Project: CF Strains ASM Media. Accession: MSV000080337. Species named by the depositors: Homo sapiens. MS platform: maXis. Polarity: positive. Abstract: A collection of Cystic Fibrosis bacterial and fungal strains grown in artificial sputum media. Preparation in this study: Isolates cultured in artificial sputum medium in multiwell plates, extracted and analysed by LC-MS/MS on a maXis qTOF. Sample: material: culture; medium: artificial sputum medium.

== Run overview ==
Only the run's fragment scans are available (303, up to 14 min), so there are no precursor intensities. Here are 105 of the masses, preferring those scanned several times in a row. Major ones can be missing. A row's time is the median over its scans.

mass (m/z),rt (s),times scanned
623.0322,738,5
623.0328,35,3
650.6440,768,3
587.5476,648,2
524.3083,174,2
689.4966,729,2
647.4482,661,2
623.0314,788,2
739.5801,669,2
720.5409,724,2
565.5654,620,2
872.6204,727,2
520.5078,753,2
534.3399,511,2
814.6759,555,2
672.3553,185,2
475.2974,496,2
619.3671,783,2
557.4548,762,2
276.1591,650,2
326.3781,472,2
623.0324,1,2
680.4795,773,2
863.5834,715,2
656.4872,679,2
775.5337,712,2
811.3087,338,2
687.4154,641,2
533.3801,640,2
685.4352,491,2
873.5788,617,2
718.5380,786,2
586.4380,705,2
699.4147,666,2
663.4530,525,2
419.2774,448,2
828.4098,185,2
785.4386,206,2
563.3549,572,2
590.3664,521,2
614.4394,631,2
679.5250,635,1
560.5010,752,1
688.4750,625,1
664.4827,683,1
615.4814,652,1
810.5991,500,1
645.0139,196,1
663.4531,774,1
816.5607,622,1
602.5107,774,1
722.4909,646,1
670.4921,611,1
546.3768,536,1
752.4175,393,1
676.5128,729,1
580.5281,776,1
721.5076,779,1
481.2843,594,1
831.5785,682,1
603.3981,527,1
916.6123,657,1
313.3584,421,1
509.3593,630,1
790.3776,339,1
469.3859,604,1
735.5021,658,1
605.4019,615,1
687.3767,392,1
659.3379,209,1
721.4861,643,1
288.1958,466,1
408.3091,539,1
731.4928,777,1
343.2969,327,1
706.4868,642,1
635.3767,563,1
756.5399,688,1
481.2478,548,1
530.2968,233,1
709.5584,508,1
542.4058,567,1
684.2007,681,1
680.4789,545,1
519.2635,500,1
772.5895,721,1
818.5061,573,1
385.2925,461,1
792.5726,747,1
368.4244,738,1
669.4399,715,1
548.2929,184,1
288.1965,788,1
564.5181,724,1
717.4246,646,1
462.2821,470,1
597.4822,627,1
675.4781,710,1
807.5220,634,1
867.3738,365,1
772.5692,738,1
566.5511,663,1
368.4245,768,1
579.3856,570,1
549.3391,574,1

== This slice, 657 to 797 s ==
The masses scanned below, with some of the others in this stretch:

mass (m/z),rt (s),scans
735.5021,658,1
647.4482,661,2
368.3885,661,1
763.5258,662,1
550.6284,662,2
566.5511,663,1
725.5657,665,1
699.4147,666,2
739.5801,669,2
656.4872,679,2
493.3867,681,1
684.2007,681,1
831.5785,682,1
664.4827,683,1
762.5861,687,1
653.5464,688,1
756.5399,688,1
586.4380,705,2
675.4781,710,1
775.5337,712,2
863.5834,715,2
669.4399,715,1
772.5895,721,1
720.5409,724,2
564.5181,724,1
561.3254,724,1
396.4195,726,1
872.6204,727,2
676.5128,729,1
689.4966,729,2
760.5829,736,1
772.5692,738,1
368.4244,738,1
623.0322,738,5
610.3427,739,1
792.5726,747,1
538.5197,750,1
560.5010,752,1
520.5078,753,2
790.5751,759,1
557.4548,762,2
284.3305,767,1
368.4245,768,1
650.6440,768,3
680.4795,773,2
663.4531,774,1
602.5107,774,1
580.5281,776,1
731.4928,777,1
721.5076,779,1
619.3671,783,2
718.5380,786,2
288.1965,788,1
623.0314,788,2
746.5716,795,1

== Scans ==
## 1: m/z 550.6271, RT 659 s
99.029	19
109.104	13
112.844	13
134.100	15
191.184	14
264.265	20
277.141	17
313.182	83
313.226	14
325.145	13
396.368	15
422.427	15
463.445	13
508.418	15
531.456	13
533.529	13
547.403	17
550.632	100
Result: Best ion formula, uncertain: C38H80N+. A better scan would help confirm this. Some main peaks are unassigned, so the spectrum may be mixed.

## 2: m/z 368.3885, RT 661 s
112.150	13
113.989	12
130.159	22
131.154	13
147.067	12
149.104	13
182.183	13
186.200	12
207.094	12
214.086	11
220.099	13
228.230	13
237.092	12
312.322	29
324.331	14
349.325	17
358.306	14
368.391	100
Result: Best ion formula, uncertain: C24H50NO+. A better scan would help confirm this. Some main peaks are unassigned, so the spectrum may be mixed.

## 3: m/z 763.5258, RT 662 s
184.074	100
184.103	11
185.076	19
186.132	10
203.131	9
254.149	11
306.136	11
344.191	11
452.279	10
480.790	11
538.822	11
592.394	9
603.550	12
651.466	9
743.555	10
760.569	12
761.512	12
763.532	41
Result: A weak lead: PS 33:2, C39H72NO10P, [M+NH4]+. (p = 0.58).
Assigned peaks:
  184.074 C5H15NO4P+
  452.279 C21H43NO7P+
  651.466 C33H68N2O8P+
  763.532 C39H76N2O10P+ precursor

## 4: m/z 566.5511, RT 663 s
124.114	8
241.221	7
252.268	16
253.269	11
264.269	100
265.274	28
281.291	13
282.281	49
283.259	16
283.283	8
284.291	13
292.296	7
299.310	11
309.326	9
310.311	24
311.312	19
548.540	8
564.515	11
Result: Level 3: Cer 18:1;O2/18:0 | C36H71NO3 | [M+H]+.
Assigned peaks:
  252.268 C17H34N+
  264.269 C18H34N+
  282.281 C18H36NO+
  310.311 C20H40NO+
  548.540 C36H70NO2+ (loss of H2O)

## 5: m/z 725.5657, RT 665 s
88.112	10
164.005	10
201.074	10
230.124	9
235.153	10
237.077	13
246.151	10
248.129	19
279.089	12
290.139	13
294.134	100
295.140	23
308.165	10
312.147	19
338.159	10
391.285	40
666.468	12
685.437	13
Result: Low-mass fragments fit 88.112 C5H14N+.

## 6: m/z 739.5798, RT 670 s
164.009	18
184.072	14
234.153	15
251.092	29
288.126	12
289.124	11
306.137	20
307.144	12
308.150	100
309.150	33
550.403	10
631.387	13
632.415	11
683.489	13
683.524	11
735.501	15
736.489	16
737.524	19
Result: Best ion formula, uncertain: C45H80NaO6+. The call may need more than this one scan. Some main peaks are unassigned, so the spectrum may be mixed.

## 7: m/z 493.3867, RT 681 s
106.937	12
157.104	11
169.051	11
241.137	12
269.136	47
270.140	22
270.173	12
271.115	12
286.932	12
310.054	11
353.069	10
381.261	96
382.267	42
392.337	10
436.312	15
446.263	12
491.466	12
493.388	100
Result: Best ion formula, uncertain: C28H54NaO5+. A better scan would help confirm this.

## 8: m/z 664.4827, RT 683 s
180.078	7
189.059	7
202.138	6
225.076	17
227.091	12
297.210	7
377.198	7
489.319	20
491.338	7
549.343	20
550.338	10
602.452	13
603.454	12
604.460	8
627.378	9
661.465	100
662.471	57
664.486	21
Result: Ranked ion formulas (unconfirmed): C35H72NO6P2+, score 0.24.

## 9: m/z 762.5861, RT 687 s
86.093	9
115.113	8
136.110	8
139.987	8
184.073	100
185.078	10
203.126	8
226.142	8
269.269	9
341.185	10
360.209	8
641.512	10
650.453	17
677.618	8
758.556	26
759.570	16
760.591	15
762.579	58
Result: A weak lead: PC 34:1, C42H82NO8P, [M+H]+. What was isolated is the M+2 isotope of that ion. (p = 0.57)

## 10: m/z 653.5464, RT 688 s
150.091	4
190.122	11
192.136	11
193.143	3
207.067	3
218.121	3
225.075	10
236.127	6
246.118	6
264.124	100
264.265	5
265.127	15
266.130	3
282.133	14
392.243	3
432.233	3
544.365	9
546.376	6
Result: Best ion formula, uncertain: C38H73N2O6+. Another ion of the same compound would help confirm this. (p = 0.54).
Assigned peaks:
  190.122 C12H16NO+
  225.075 C11H13O5+
  236.127 C13H18NO3+
  264.124 C14H18NO4+
  282.133 C14H20NO5+

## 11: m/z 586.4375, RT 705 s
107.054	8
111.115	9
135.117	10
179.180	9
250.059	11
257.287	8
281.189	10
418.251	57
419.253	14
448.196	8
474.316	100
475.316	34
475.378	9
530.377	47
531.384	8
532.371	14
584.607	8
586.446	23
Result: Best ion formula, uncertain: C38H56N3O2+. (p = 0.60).
Assigned peaks:
  135.117 C10H15+
  179.180 C13H23+
  281.189 C20H25O+
  418.251 C26H32N3O2+
  474.316 C30H40N3O2+
  530.377 C34H48N3O2+ (loss of C4H8)

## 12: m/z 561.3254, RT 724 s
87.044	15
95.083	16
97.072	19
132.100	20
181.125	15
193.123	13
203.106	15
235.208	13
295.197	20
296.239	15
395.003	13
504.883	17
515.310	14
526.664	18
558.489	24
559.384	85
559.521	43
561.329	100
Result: Low-mass fragments fit 87.044 C4H7O2+.

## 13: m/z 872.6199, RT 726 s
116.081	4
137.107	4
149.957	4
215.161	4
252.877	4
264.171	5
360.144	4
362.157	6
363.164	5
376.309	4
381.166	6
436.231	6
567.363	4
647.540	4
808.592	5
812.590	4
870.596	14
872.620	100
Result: Low-mass fragments fit 116.081 C4H10N3O+.

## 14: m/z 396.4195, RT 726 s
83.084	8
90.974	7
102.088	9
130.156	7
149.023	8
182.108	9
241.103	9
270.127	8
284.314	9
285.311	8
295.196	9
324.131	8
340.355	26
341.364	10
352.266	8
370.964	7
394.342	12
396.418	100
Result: Best ion formula, uncertain: C26H54NO+.

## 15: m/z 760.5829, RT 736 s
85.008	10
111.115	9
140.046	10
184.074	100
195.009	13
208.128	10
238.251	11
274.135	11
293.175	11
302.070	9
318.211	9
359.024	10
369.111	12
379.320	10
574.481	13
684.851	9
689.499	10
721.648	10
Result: [M+H]+ of PC 34:1, C42H82NO8P (rule-based lipid annotation).
Assigned peaks:
  140.046 C3H11NO3P+
  184.074 C5H15NO4P+
  293.175 C17H25O4+
  379.320 C24H43O3+

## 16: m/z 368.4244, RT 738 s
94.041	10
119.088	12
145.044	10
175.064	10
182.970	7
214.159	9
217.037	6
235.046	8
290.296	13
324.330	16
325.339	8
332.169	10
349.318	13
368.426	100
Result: Best ion formula, uncertain: C25H54N+. A better scan would help confirm this.

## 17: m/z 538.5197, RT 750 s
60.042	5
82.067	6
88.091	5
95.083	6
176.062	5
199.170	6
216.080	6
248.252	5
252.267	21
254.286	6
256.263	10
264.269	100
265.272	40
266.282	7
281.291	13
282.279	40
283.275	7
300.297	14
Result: Fragments are those of a ceramide. Mass fits Cer 18:1;O2/16:0, C34H67NO3, as [M+H]+.
Assigned peaks:
  199.170 C12H23O2+
  252.267 C17H34N+
  254.286 C17H36N+
  256.263 C16H34NO+
  264.269 C18H34N+
  266.282 C18H36N+
  282.279 C18H36NO+

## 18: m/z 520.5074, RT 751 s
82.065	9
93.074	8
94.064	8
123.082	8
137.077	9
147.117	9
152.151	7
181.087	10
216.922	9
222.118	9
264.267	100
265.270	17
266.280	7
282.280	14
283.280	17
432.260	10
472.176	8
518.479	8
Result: Elutes with scan 17, and the two masses fit one molecule, C34H67NO3, as [M+H]+ there and [M+H-H2O]+ here. Level 3: Cer 18:1;O2/16:0 | C34H67NO3 | [M+H-H2O]+.
Assigned peaks:
  82.065 C5H8N+
  94.064 C6H8N+
  123.082 C8H11O+
  147.117 C11H15+
  264.267 C18H34N+
  282.280 C18H36NO+

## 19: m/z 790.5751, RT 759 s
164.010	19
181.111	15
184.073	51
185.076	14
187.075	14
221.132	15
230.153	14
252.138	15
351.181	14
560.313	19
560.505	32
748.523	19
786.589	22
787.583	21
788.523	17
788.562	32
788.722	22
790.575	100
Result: ether phosphatidylcholine; PC O-38:7; C46H80NO7P; [M+H]+.
Assigned peaks:
  164.010 C4H7NO4P+
  184.073 C5H15NO4P+
  221.132 C17H17+
  230.153 C15H20NO+
  560.505 C36H66NO3+
  748.523 C43H75NO7P+ (loss of C3H6)
  790.575 C46H81NO7P+ precursor

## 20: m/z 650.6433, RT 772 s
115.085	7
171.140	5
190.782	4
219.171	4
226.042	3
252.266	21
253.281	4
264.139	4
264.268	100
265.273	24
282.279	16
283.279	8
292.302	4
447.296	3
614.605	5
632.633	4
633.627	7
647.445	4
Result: The fragments point to ceramide: Cer 18:1;O2/24:0, C42H83NO3, [M+H]+.
Assigned peaks:
  264.268 C18H34N+
  282.279 C18H36NO+
  632.633 C42H82NO2+ (loss of H2O)

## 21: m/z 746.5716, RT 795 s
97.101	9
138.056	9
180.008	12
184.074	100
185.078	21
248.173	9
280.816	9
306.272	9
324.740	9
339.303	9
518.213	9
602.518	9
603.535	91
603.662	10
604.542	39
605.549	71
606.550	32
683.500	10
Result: The ion is C41H81NO8P+. (p = 0.99).
Assigned peaks:
  97.101 C7H13+
  138.056 C7H8NO2+
  184.074 C5H15NO4P+
  339.303 C25H39+
  602.518 C38H68NO4+
  603.535 C39H71O4+
  605.549 C39H73O4+
  683.500 C39H72O7P+

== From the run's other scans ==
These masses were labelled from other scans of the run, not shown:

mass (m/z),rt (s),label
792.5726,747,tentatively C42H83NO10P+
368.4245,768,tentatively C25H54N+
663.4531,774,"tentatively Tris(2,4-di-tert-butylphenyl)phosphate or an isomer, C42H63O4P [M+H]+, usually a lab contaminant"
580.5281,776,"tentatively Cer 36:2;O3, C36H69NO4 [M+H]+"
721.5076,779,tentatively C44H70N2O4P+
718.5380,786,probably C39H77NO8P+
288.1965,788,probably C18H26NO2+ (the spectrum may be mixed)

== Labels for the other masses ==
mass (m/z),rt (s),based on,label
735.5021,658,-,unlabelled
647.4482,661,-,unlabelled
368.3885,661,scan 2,tentatively C24H50NO+ (the spectrum may be mixed)
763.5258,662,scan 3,"tentatively PS 33:2, C39H72NO10P [M+NH4]+"
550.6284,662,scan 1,tentatively C38H80N+ (the spectrum may be mixed)
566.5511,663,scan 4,"Cer 18:1;O2/18:0, C36H71NO3 [M+H]+"
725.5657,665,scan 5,unlabelled
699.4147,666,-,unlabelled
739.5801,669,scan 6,tentatively C45H80NaO6+ (the spectrum may be mixed)
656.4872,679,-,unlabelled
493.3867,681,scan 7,tentatively C28H54NaO5+
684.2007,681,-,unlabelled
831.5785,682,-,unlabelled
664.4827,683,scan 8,unlabelled
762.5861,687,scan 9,perhaps an isotope peak of C42H83NO8P+
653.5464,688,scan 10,tentatively C38H73N2O6+
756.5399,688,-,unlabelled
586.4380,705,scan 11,tentatively C38H56N3O2+
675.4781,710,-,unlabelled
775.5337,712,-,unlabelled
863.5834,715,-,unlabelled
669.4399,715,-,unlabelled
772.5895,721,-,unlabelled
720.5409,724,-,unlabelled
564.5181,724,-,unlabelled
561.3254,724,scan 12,unlabelled
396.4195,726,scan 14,tentatively C26H54NO+
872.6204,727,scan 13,unlabelled
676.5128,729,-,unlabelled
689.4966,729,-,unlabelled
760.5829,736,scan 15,"PC 34:1, C42H82NO8P [M+H]+"
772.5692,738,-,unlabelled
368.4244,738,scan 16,tentatively C25H54N+
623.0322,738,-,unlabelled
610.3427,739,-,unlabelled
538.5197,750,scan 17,"Cer 18:1;O2/16:0, C34H67NO3 [M+H]+"
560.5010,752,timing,probably [M+Na]+ of the molecule that gives 538.5197 (Cer 18:1;O2/16:0)
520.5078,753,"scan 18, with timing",probably [M+H-H2O]+ of the molecule that gives 538.5197 (Cer 18:1;O2/16:0)
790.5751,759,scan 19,"PC O-38:7, C46H80NO7P [M+H]+"
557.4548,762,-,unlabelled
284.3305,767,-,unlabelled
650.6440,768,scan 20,"Cer 18:1;O2/24:0, C42H83NO3 [M+H]+"
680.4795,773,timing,"probably [M+NH4]+ of the molecule that gives 663.4531 (tentatively Tris(2,4-di-tert-butylphenyl)phosphate or an isomer), usually a lab contaminant"
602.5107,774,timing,probably [M+Na]+ of the molecule that gives 580.5281 (tentatively Cer 36:2;O3)
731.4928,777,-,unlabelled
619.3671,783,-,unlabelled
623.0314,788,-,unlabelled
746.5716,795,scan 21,C41H81NO8P+

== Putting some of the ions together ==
- At 750 s, 3 masses probably come from one molecule, Cer 18:1;O2/16:0 (C34H67NO3): 538.5197 [M+H]+, 560.5010 [M+Na]+ and 520.5078 [M+H-H2O]+.
- At 774 s, 2 masses probably come from one molecule, tentatively Tris(2,4-di-tert-butylphenyl)phosphate or an isomer (C42H63O4P), usually a lab contaminant: 663.4531 [M+H]+ and 680.4795 [M+NH4]+.
- At 776 s, 2 masses probably come from one molecule, tentatively Cer 36:2;O3 (C36H69NO4): 580.5281 [M+H]+ and 602.5107 [M+Na]+.